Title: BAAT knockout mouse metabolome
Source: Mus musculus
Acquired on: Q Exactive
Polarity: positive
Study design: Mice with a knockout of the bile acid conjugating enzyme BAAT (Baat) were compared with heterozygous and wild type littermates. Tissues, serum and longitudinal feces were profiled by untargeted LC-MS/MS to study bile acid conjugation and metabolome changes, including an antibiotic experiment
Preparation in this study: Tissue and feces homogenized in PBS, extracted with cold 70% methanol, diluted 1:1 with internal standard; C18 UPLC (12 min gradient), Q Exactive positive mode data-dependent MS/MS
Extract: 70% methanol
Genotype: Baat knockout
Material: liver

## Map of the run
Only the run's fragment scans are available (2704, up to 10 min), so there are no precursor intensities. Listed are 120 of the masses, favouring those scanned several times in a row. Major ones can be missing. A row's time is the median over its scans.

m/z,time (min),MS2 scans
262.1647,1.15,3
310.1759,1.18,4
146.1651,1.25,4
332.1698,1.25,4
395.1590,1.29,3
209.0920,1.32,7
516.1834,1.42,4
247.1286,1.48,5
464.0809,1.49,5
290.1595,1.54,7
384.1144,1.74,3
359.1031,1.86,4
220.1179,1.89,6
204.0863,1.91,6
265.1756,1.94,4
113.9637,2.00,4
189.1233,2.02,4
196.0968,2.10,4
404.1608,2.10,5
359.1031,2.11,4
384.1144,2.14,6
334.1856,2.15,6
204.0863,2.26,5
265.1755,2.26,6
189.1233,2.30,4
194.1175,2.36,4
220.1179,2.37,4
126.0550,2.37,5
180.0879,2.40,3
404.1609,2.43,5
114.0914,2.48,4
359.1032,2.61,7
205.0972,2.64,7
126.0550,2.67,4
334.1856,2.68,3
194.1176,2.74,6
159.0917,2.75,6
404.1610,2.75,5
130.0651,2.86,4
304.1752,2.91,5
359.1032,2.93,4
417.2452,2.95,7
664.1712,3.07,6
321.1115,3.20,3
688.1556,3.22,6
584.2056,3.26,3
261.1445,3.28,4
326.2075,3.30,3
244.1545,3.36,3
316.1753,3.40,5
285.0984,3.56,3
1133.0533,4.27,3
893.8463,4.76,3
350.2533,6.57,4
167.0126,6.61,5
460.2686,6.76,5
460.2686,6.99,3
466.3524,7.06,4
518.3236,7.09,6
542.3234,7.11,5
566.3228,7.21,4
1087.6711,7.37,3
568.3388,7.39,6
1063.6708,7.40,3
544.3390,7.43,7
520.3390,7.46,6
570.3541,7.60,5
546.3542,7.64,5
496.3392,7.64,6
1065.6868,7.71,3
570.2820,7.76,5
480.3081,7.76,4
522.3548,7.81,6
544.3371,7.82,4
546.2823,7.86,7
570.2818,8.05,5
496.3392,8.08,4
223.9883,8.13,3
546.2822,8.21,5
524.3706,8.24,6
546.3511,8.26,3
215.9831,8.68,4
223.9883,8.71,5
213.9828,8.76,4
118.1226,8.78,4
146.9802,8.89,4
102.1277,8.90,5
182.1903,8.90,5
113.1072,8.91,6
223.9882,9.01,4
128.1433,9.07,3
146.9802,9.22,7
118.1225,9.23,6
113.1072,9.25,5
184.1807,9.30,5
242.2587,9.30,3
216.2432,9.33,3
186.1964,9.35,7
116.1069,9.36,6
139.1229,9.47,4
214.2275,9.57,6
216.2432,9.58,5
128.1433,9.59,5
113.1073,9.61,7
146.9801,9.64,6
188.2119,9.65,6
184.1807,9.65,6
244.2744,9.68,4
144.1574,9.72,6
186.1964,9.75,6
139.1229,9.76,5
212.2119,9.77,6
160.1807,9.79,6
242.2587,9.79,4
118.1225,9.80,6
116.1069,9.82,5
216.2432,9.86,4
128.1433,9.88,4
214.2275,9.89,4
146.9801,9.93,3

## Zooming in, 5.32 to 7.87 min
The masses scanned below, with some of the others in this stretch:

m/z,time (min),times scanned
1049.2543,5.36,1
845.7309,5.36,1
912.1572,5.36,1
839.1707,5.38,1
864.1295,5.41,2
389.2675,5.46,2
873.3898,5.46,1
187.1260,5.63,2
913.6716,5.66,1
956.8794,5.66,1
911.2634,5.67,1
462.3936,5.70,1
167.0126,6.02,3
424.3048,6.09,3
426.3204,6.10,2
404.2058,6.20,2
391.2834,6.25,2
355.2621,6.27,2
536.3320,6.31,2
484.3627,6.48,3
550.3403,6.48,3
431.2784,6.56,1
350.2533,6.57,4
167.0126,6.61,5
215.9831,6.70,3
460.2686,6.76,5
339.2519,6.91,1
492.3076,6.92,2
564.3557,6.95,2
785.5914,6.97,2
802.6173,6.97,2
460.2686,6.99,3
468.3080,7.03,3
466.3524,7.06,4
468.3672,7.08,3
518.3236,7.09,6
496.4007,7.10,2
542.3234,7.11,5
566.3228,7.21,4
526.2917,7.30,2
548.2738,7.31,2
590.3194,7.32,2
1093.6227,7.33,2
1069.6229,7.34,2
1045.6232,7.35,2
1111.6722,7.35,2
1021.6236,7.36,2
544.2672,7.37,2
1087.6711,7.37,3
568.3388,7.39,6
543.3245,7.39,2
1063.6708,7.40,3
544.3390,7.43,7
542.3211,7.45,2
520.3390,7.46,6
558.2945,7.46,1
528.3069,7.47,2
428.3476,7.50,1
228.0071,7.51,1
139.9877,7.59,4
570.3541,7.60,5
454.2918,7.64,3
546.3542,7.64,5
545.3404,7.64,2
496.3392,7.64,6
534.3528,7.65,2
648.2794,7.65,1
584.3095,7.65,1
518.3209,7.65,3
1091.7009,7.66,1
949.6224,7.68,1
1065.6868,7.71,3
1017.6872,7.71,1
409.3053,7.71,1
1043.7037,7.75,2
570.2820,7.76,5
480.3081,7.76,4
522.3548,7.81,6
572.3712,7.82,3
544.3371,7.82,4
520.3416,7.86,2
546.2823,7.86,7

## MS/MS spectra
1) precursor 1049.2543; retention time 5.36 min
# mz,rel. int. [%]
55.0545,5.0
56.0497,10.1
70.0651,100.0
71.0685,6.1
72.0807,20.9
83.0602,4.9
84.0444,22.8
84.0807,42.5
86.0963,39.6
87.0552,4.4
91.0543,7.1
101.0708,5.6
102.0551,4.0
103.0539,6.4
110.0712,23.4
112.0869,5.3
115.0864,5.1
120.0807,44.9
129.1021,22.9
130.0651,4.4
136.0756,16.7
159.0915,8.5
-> Small ions: 159.0915 C10H11N2+, 136.0756 C8H10NO+, 129.1021 C6H13N2O+, 120.0807 C8H10N+, 115.0864 C5H11N2O+, 112.0869 C5H10N3+, 110.0712 C5H8N3+, 103.0539 C8H7+, 101.0708 C4H9N2O+, 91.0543 C7H7+, 86.0963 C5H12N+, 84.0807 C5H10N+, 84.0444 C4H6NO+, 72.0807 C4H10N+, 70.0651 C4H8N+, 56.0497 C3H6N+, 55.0545 C4H7+.

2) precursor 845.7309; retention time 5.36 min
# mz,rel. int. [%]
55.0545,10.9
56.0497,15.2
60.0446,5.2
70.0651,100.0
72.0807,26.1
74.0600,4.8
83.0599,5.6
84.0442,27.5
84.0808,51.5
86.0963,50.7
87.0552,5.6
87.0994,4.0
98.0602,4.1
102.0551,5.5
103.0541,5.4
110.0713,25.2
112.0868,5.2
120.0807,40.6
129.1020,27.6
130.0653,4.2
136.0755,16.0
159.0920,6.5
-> Small ions: 159.0920 C10H11N2+, 136.0755 C8H10NO+, 120.0807 C8H10N+, 112.0868 C5H10N3+, 103.0541 C8H7+, 102.0551 C4H8NO2+, 87.0552 C3H7N2O+, 86.0963 C5H12N+, 84.0808 C5H10N+, 84.0442 C4H6NO+, 83.0599 C4H7N2+, 72.0807 C4H10N+, 70.0651 C4H8N+, 60.0446 C2H6NO+, 56.0497 C3H6N+, 55.0545 C4H7+.

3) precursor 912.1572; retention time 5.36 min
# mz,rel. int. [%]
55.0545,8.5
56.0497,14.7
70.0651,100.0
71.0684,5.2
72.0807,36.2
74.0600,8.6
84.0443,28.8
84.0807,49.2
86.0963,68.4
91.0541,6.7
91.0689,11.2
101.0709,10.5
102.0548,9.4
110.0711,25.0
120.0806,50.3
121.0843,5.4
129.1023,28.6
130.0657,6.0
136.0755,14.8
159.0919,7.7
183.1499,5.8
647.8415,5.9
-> Small ions: 159.0919 C10H11N2+, 136.0755 C8H10NO+, 130.0657 C9H8N+, 129.1023 C6H13N2O+, 120.0806 C8H10N+, 110.0711 C5H8N3+, 102.0548 C4H8NO2+, 101.0709 C4H9N2O+, 91.0541 C7H7+, 86.0963 C5H12N+, 84.0807 C5H10N+, 84.0443 C4H6NO+, 74.0600 C3H8NO+, 72.0807 C4H10N+, 70.0651 C4H8N+, 56.0497 C3H6N+, 55.0545 C4H7+.

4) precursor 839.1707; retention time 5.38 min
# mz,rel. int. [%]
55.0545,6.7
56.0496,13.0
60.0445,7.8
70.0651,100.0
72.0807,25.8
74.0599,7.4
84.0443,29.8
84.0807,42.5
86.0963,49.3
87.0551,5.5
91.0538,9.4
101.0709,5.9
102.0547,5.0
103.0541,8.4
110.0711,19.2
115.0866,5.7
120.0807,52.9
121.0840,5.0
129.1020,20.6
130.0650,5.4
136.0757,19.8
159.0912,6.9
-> Small ions: 159.0912 C10H11N2+, 136.0757 C8H10NO+, 130.0650 C9H8N+, 129.1020 C6H13N2O+, 120.0807 C8H10N+, 115.0866 C5H11N2O+, 110.0711 C5H8N3+, 103.0541 C8H7+, 102.0547 C4H8NO2+, 101.0709 C4H9N2O+, 91.0538 C7H7+, 87.0551 C3H7N2O+, 86.0963 C5H12N+, 84.0807 C5H10N+, 84.0443 C4H6NO+, 74.0599 C3H8NO+, 72.0807 C4H10N+, 70.0651 C4H8N+, 60.0445 C2H6NO+, 56.0496 C3H6N+, 55.0545 C4H7+.

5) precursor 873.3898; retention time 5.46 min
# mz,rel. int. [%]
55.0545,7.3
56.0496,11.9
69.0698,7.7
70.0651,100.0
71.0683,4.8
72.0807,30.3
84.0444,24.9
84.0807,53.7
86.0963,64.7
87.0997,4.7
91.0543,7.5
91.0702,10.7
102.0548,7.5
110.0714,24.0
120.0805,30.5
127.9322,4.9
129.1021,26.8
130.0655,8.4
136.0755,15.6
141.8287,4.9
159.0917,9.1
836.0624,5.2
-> Small ions: 159.0917 C10H11N2+, 136.0755 C8H10NO+, 130.0655 C9H8N+, 129.1021 C6H13N2O+, 120.0805 C8H10N+, 102.0548 C4H8NO2+, 91.0543 C7H7+, 86.0963 C5H12N+, 84.0807 C5H10N+, 84.0444 C4H6NO+, 72.0807 C4H10N+, 70.0651 C4H8N+, 69.0698 C5H9+, 56.0496 C3H6N+, 55.0545 C4H7+.

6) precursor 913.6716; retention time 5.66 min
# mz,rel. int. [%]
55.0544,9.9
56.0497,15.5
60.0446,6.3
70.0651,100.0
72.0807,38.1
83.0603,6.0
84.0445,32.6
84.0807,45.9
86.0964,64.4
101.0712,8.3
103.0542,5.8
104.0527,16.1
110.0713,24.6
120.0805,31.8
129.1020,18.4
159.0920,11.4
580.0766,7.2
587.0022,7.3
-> Small ions: 159.0920 C10H11N2+, 129.1020 C6H13N2O+, 120.0805 C8H10N+, 110.0713 C5H8N3+, 103.0542 C8H7+, 101.0712 C4H9N2O+, 86.0964 C5H12N+, 84.0807 C5H10N+, 84.0445 C4H6NO+, 83.0603 C4H7N2+, 72.0807 C4H10N+, 70.0651 C4H8N+, 60.0446 C2H6NO+, 56.0497 C3H6N+, 55.0544 C4H7+.

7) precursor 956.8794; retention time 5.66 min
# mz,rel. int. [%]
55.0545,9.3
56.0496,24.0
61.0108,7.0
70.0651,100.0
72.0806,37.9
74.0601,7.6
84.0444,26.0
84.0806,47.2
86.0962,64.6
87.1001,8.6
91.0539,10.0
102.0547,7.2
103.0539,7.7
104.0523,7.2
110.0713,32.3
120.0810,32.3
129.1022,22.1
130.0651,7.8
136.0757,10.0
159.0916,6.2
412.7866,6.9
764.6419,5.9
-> Small ions: 159.0916 C10H11N2+, 136.0757 C8H10NO+, 130.0651 C9H8N+, 129.1022 C6H13N2O+, 120.0810 C8H10N+, 110.0713 C5H8N3+, 103.0539 C8H7+, 102.0547 C4H8NO2+, 91.0539 C7H7+, 86.0962 C5H12N+, 84.0806 C5H10N+, 84.0444 C4H6NO+, 74.0601 C3H8NO+, 72.0806 C4H10N+, 70.0651 C4H8N+, 56.0496 C3H6N+, 55.0545 C4H7+.

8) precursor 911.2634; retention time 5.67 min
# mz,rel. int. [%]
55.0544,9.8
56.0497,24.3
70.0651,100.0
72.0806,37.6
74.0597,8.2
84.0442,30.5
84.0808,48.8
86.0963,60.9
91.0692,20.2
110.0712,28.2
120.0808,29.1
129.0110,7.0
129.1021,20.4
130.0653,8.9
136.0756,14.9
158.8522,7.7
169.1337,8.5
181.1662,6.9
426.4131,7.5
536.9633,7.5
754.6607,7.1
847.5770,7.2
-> Small ions: 169.1337 C9H17N2O+, 136.0756 C8H10NO+, 130.0653 C9H8N+, 129.1021 C6H13N2O+, 120.0808 C8H10N+, 110.0712 C5H8N3+, 86.0963 C5H12N+, 84.0808 C5H10N+, 84.0442 C4H6NO+, 74.0597 C3H8NO+, 72.0806 C4H10N+, 70.0651 C4H8N+, 56.0497 C3H6N+, 55.0544 C4H7+.

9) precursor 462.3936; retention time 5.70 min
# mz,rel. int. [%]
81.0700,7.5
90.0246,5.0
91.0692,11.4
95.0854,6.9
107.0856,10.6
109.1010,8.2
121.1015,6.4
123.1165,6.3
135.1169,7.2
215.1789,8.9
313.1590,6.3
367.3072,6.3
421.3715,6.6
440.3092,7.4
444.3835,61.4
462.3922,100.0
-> The ion is C29H52NO3+. Estimated probability 0.98. Likely class: Steroids and steroid derivatives.
Peak formulas, by exact mass: m/z 462.3922 precursor | m/z 444.3835 C29H50NO2+ (loss of H2O) | m/z 215.1789 C16H23+ | m/z 135.1169 C10H15+ | m/z 123.1165 C9H15+ | m/z 121.1015 C9H13+ | m/z 109.1010 C8H13+ | m/z 107.0856 C8H11+ | m/z 95.0854 C7H11+ | m/z 81.0700 C6H9+

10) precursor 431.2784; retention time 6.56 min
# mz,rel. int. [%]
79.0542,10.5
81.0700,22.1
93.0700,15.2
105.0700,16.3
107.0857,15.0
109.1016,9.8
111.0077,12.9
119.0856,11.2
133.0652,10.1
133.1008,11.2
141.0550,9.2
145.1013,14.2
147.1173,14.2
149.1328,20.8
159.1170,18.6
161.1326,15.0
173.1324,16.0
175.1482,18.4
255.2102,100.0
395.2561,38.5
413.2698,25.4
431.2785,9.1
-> Ion C26H39O5+, likely [M+H]+ of C26H38O5; structure open. Estimated probability 0.82. Likely class: Steroids and steroid derivatives.
Peak formulas, by exact mass: m/z 431.2785 precursor | m/z 413.2698 C26H37O4+ (loss of H2O) | m/z 395.2561 C26H35O3+ (loss of 2 H2O) | m/z 255.2102 C19H27+ | m/z 175.1482 C13H19+ | m/z 173.1324 C13H17+ | m/z 161.1326 C12H17+ | m/z 159.1170 C12H15+ | m/z 149.1328 C11H17+ | m/z 147.1173 C11H15+ | m/z 145.1013 C11H13+ | m/z 141.0550 C7H9O3+ | m/z 133.1008 C10H13+ | m/z 133.0652 C9H9O+ | m/z 119.0856 C9H11+ | m/z 111.0077 C5H3O3+ | m/z 109.1016 C8H13+ | m/z 107.0857 C8H11+ | m/z 105.0700 C8H9+ | m/z 93.0700 C7H9+ | m/z 81.0700 C6H9+ | m/z 79.0542 C6H7+

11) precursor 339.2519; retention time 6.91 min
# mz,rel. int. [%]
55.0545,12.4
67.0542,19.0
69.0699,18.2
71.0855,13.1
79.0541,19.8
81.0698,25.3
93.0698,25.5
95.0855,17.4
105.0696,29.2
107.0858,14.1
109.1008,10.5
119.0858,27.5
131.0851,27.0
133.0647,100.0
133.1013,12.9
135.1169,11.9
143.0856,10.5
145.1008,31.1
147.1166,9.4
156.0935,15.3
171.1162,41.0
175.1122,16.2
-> Ion C20H35O4+, likely [M+H]+ of C20H34O4; structure open. Estimated probability 0.71.
Peak formulas, by exact mass: m/z 175.1122 C12H15O+ | m/z 171.1162 C13H15+ | m/z 156.0935 C12H12+• | m/z 147.1166 C11H15+ | m/z 145.1008 C11H13+ | m/z 143.0856 C11H11+ | m/z 135.1169 C10H15+ | m/z 133.1013 C10H13+ | m/z 133.0647 C9H9O+ | m/z 131.0851 C10H11+ | m/z 119.0858 C9H11+ | m/z 109.1008 C8H13+ | m/z 107.0858 C8H11+ | m/z 105.0696 C8H9+ | m/z 95.0855 C7H11+ | m/z 93.0698 C7H9+ | m/z 81.0698 C6H9+ | m/z 79.0541 C6H7+ | m/z 71.0855 C5H11+ | m/z 69.0699 C5H9+ | m/z 67.0542 C5H7+ | m/z 55.0545 C4H7+

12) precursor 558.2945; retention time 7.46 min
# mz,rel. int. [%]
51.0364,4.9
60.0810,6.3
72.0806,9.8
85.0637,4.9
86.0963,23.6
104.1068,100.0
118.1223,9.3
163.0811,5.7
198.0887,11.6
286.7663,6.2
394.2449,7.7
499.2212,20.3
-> A weak lead: LPC 18:2, C26H50NO7P, [M+K]+. Estimated probability 0.56.
Peak formulas, by exact mass: m/z 499.2212 C23H41KO7P+ (loss of C3H9N) | m/z 118.1223 C6H16NO+ | m/z 104.1068 C5H14NO+ | m/z 86.0963 C5H12N+ | m/z 72.0806 C4H10N+ | m/z 60.0810 C3H10N+

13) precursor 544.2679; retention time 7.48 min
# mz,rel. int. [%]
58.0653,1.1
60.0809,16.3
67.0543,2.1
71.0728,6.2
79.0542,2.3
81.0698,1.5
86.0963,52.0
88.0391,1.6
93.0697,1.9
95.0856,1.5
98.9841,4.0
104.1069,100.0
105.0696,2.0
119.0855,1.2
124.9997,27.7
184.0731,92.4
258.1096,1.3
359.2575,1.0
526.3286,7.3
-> Small ions: 104.1069 C5H14NO+, 86.0963 C5H12N+, 60.0809 C3H10N+. Candidate ion formulas, none certain: C26H43NO9P+ 0.16.

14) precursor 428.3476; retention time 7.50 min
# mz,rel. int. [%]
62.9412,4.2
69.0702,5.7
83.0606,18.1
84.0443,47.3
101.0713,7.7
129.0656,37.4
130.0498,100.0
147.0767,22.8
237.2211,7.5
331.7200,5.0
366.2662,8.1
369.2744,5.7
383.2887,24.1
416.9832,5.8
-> A weak lead: FA 18:1 amide of glutamine, C23H42N2O4, [M+NH4]+. Estimated probability 0.57.
Peak formulas, by exact mass: m/z 383.2887 C21H39N2O4+ (loss of C2H7N) | m/z 369.2744 C20H37N2O4+ (loss of C3H9N) | m/z 237.2211 C16H29O+ | m/z 147.0767 C5H11N2O3+ | m/z 130.0498 C5H8NO3+ | m/z 129.0656 C5H9N2O2+ | m/z 101.0713 C4H9N2O+ | m/z 84.0443 C4H6NO+ | m/z 83.0606 C4H7N2+ | m/z 69.0702 C5H9+

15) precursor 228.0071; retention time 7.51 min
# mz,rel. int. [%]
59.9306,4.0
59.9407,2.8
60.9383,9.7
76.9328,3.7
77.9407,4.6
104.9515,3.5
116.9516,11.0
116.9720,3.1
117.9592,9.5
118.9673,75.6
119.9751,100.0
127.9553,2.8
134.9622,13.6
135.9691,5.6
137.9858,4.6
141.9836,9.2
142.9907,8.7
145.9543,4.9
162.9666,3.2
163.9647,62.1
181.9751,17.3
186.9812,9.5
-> Likely inorganic or metal-containing ion. Estimated probability 0.80.

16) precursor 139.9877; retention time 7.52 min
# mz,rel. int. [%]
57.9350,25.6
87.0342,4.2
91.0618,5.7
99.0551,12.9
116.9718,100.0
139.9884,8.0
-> Likely inorganic or metal-containing ion. Estimated probability 0.80.

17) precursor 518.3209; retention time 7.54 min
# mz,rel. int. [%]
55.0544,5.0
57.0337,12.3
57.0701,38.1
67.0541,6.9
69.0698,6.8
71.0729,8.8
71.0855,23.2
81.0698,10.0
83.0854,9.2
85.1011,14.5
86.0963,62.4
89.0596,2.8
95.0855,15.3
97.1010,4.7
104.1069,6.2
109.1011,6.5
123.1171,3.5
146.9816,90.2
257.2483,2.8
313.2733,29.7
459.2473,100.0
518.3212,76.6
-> Probably LPC 16:0, C24H50NO7P, as [M+Na]+. Estimated probability 0.73.
Peak formulas, by exact mass: m/z 518.3212 precursor | m/z 459.2473 C21H41NaO7P+ (loss of C3H9N) | m/z 313.2733 C19H37O3+ | m/z 146.9816 C2H5NaO4P+ | m/z 109.1011 C8H13+ | m/z 104.1069 C5H14NO+ | m/z 97.1010 C7H13+ | m/z 95.0855 C7H11+ | m/z 86.0963 C5H12N+ | m/z 85.1011 C6H13+ | m/z 83.0854 C6H11+ | m/z 81.0698 C6H9+ | m/z 71.0855 C5H11+ | m/z 69.0698 C5H9+ | m/z 67.0541 C5H7+ | m/z 57.0701 C4H9+ | m/z 57.0337 C3H5O+ | m/z 55.0544 C4H7+

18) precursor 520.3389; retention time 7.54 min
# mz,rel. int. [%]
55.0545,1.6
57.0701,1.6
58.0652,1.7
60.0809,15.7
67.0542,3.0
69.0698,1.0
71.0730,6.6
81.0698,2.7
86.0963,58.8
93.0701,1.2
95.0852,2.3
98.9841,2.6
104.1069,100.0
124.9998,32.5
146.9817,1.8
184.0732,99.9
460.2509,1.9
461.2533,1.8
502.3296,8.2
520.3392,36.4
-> Comes out with scan 12, and together they fit one molecule, C26H50NO7P, as [M+K]+ there and [M+H]+ here. Fragments are those of a lysophosphatidylcholine. Mass fits LPC 18:2, C26H50NO7P, as [M+H]+.
Peak formulas, by exact mass: m/z 520.3392 precursor | m/z 502.3296 C26H49NO6P+ (loss of H2O) | m/z 184.0732 C5H15NO4P+ | m/z 124.9998 C2H6O4P+ | m/z 104.1069 C5H14NO+ | m/z 86.0963 C5H12N+ | m/z 60.0809 C3H10N+

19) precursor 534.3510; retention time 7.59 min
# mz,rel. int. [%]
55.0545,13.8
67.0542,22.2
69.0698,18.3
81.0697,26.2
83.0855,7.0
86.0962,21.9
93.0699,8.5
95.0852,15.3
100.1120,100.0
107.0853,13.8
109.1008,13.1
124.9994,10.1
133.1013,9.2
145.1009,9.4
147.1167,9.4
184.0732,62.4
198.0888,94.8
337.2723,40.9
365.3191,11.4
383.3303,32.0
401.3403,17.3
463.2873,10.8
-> Ion C25H54NNaO7P+, likely [M+Na]+ of C25H54NO7P; structure open. Another ion of the same compound would help confirm this. Estimated probability 0.79.
Peak formulas, by exact mass: m/z 365.3191 C20H46O3P+ | m/z 337.2723 C19H38NaO3+ | m/z 147.1167 C11H15+ | m/z 145.1009 C11H13+ | m/z 133.1013 C10H13+ | m/z 109.1008 C8H13+ | m/z 107.0853 C8H11+ | m/z 100.1120 C6H14N+ | m/z 95.0852 C7H11+ | m/z 93.0699 C7H9+ | m/z 86.0962 C5H12N+ | m/z 83.0855 C6H11+ | m/z 81.0697 C6H9+ | m/z 69.0698 C5H9+ | m/z 67.0542 C5H7+ | m/z 55.0545 C4H7+

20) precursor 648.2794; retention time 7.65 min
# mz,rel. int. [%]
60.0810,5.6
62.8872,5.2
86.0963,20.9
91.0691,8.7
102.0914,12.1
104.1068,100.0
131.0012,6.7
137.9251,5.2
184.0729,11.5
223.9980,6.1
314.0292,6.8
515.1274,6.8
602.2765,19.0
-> Candidate ion formulas, none certain: C36H42NO10+ 0.71. Top candidate: [M+H]+ of C36H41NO10. Under C36H42NO10+: fragment formulas: 602.2765 C35H40NO8+, 314.0292 C15H8NO7+, 104.1068 C5H14NO+, 102.0914 C5H12NO+, 86.0963 C5H12N+, 60.0810 C3H10N+.

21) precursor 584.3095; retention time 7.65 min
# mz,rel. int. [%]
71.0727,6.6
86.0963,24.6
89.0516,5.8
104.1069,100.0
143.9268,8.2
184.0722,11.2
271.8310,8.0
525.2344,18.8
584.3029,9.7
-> Losses from the precursor: C3H9N to 525.2344. Small ions: 104.1069 C5H14NO+, 86.0963 C5H12N+.

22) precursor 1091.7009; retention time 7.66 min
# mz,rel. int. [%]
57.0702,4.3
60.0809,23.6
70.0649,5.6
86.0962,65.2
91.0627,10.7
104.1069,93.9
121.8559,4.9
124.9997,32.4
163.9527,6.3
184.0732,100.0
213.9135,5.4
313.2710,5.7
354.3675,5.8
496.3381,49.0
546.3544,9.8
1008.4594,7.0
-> A weak lead: LPC 20:3, C28H52NO7P, [2M+H]+. Another ion of the same compound would help confirm this. Estimated probability 0.68.
Peak formulas, by exact mass: m/z 496.3381 C24H51NO7P+ | m/z 184.0732 C5H15NO4P+ | m/z 124.9997 C2H6O4P+ | m/z 104.1069 C5H14NO+ | m/z 86.0962 C5H12N+ | m/z 70.0649 C4H8N+ | m/z 60.0809 C3H10N+ | m/z 57.0702 C4H9+

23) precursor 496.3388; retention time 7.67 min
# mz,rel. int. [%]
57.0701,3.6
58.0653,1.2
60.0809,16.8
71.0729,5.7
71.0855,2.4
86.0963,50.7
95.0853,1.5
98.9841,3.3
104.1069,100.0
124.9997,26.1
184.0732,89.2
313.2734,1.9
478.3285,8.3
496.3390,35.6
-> Elutes with scan 17, and together they fit one molecule, C24H50NO7P, as [M+Na]+ there and [M+H]+ here. [M+H]+ of LPC 16:0, C24H50NO7P (rule-based lipid annotation).
Peak formulas, by exact mass: m/z 496.3390 precursor | m/z 478.3285 C24H49NO6P+ (loss of H2O) | m/z 184.0732 C5H15NO4P+ | m/z 124.9997 C2H6O4P+ | m/z 104.1069 C5H14NO+ | m/z 86.0963 C5H12N+ | m/z 60.0809 C3H10N+

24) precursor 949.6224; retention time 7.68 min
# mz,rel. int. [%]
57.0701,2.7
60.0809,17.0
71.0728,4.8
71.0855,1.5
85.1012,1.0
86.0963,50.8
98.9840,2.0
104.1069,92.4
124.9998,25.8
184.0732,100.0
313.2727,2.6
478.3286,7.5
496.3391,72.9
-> Small ions: 104.1069 C5H14NO+, 86.0963 C5H12N+, 60.0809 C3H10N+.

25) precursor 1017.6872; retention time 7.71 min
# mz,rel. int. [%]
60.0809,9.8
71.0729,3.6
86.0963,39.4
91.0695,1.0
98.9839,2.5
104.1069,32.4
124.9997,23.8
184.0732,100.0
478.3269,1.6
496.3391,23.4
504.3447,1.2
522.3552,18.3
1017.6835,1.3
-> Small ions: 104.1069 C5H14NO+, 86.0963 C5H12N+, 60.0809 C3H10N+.

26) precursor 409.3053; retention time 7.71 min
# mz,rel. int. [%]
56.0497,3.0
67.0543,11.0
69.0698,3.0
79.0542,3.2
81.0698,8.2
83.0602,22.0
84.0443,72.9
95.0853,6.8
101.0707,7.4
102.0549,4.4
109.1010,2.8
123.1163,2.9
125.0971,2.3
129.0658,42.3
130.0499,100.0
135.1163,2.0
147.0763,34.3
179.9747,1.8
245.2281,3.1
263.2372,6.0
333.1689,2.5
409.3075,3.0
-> A weak lead: FA 18:2 amide of glutamine, C23H40N2O4, [M+H]+. Estimated probability 0.55.
Peak formulas, by exact mass: m/z 409.3075 precursor | m/z 263.2372 C18H31O+ | m/z 147.0763 C5H11N2O3+ | m/z 130.0499 C5H8NO3+ | m/z 129.0658 C5H9N2O2+ | m/z 102.0549 C4H8NO2+ | m/z 101.0707 C4H9N2O+ | m/z 95.0853 C7H11+ | m/z 84.0443 C4H6NO+ | m/z 83.0602 C4H7N2+ | m/z 81.0698 C6H9+ | m/z 67.0543 C5H7+

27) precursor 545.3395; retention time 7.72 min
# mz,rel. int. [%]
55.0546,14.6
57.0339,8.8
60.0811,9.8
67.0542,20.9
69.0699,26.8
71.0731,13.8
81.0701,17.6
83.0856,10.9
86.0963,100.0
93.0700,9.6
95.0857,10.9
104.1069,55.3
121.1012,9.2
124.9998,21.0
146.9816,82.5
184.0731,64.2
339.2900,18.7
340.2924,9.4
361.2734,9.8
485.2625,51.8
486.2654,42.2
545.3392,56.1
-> Ion formula probably C26H52NNaO7P+. The selected precursor is its M+1 isotope peak. Estimated probability 0.54.

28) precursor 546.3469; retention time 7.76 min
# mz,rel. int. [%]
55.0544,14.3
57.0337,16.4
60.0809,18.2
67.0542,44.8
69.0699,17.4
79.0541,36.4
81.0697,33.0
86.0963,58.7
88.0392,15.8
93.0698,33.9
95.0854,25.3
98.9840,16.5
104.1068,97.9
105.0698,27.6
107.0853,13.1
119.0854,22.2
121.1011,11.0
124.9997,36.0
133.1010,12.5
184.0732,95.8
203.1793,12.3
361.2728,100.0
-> Elutes with scan 22, and the two masses fit one molecule, C28H52NO7P, as [2M+H]+ there and [M+H]+ here. From this scan alone: Small ions: 133.1010 C10H13+, 121.1011 C9H13+, 119.0854 C9H11+, 107.0853 C8H11+, 105.0698 C8H9+, 104.1068 C5H14NO+, 95.0854 C7H11+, 93.0698 C7H9+, 88.0392 C3H6NO2+, 86.0963 C5H12N+, 81.0697 C6H9+, 79.0541 C6H7+, 69.0699 C5H9+, 67.0542 C5H7+, 60.0809 C3H10N+, 57.0337 C3H5O+, 55.0544 C4H7+. Candidate ion formulas, none certain: C28H54NO5P2+ 0.20.

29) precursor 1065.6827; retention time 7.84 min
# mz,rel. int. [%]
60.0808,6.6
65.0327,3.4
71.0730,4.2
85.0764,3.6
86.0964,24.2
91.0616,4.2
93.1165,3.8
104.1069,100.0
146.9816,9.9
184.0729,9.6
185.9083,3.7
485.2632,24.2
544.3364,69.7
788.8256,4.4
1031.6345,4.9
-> The ion is C52H104N2NaO14P2+. Estimated probability 0.99. Likely class: Glycerophospholipids.
Peak formulas, by exact mass: m/z 146.9816 C2H5NaO4P+ | m/z 104.1069 C5H14NO+ | m/z 86.0964 C5H12N+ | m/z 60.0808 C3H10N+

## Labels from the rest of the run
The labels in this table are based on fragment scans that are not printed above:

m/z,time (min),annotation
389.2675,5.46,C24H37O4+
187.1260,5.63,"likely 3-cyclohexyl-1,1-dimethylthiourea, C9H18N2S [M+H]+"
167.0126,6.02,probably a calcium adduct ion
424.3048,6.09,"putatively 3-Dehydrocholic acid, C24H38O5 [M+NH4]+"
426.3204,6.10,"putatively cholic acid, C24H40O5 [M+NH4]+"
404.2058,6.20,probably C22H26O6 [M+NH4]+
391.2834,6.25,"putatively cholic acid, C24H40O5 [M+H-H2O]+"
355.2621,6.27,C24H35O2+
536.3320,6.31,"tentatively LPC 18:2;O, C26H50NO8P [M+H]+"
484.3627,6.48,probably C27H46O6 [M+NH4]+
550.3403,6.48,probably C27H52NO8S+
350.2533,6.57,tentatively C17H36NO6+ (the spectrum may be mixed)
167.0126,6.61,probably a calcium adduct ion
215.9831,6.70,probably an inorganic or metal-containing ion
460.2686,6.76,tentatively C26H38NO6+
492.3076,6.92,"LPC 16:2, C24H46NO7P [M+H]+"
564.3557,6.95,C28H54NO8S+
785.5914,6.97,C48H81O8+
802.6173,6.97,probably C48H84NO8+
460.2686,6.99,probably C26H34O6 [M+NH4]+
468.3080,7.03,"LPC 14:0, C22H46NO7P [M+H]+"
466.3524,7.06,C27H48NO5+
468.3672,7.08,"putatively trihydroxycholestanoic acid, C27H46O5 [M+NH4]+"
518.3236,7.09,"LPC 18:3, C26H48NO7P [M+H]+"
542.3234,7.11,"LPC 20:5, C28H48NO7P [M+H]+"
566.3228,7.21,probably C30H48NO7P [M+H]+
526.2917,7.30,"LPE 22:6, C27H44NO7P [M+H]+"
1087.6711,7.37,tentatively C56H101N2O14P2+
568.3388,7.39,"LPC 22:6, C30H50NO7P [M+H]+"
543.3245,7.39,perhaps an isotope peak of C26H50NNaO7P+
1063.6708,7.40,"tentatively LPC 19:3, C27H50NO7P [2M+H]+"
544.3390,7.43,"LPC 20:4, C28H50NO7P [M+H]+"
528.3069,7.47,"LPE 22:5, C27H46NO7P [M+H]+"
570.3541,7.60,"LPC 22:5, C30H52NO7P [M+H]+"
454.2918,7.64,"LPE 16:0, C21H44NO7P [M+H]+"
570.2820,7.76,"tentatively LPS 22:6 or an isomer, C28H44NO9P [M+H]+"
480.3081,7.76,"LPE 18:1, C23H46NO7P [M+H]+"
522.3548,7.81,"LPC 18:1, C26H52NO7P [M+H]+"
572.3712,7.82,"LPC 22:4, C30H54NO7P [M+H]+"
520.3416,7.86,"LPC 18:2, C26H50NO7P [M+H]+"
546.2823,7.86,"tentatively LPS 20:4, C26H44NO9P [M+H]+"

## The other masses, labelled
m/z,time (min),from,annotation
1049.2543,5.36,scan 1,unknown
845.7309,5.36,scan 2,unknown
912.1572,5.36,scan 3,unknown
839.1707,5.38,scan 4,unknown
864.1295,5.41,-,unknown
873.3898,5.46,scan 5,unknown
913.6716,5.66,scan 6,unknown
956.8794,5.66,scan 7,unknown
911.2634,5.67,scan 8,unknown
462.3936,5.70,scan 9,C29H52NO3+
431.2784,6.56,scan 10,probably C26H38O5 [M+H]+
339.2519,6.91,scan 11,probably C20H34O4 [M+H]+
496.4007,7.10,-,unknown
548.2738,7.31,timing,probably [M+Na]+ of the molecule that gives 526.2917 (LPE 22:6)
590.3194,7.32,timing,probably [M+Na]+ of the molecule that gives 568.3388 (LPC 22:6)
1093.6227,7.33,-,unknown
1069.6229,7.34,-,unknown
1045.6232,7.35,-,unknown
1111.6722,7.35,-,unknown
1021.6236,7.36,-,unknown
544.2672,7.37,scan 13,unknown
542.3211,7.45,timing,probably [M+Na]+ of the molecule that gives 520.3390 (LPC 18:2)
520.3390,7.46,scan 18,"LPC 18:2, C26H50NO7P [M+H]+"
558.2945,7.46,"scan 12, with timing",probably [M+K]+ of the molecule that gives 520.3390 (LPC 18:2)
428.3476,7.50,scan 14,"tentatively FA 18:1 amide of glutamine, C23H42N2O4 [M+NH4]+"
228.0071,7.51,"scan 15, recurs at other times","probably an inorganic or metal-containing ion (perhaps background, or a peak's tail)"
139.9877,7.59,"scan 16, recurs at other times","probably an inorganic or metal-containing ion (perhaps background, or a peak's tail)"
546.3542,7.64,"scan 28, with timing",probably [M+H]+ of the molecule that gives 1091.7009 (tentatively LPC 20:3)
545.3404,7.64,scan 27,perhaps an isotope peak of C26H52NNaO7P+
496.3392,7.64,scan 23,"LPC 16:0, C24H50NO7P [M+H]+"
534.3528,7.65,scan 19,probably C25H54NO7P [M+Na]+
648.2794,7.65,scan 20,unknown
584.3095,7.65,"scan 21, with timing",probably [M+K]+ of the molecule that gives 1091.7009 (tentatively LPC 20:3)
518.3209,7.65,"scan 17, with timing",probably [M+Na]+ of the molecule that gives 496.3392 (LPC 16:0)
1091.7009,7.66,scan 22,"tentatively LPC 20:3, C28H52NO7P [2M+H]+"
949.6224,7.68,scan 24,unknown
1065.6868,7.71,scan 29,C52H104N2NaO14P2+
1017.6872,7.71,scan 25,unknown
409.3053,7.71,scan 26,"tentatively FA 18:2 amide of glutamine, C23H40N2O4 [M+H]+"
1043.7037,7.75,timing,probably [2M+H]+ of the molecule that gives 522.3548 (LPC 18:1)
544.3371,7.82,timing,probably [M+Na]+ of the molecule that gives 522.3548 (LPC 18:1)

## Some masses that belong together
- At 7.30 min, 2 masses probably come from one molecule, LPE 22:6 (C27H44NO7P): 526.2917 [M+H]+ and 548.2738 [M+Na]+.
- At 7.39 min, 2 masses probably come from one molecule, LPC 22:6 (C30H50NO7P): 568.3388 [M+H]+ and 590.3194 [M+Na]+.
- At 7.46 min, 3 masses probably come from one molecule, LPC 18:2 (C26H50NO7P): 520.3390 [M+H]+, 542.3211 [M+Na]+ and 558.2945 [M+K]+.
- At 7.64 min, 2 masses probably come from one molecule, LPC 16:0 (C24H50NO7P): 496.3392 [M+H]+ and 518.3209 [M+Na]+.
- At 7.66 min, 3 masses probably come from one molecule, tentatively LPC 20:3 (C28H52NO7P): 1091.7009 [2M+H]+, 546.3542 [M+H]+ and 584.3095 [M+K]+.
- At 7.81 min, 3 masses probably come from one molecule, LPC 18:1 (C26H52NO7P): 522.3548 [M+H]+, 544.3371 [M+Na]+ and 1043.7037 [2M+H]+.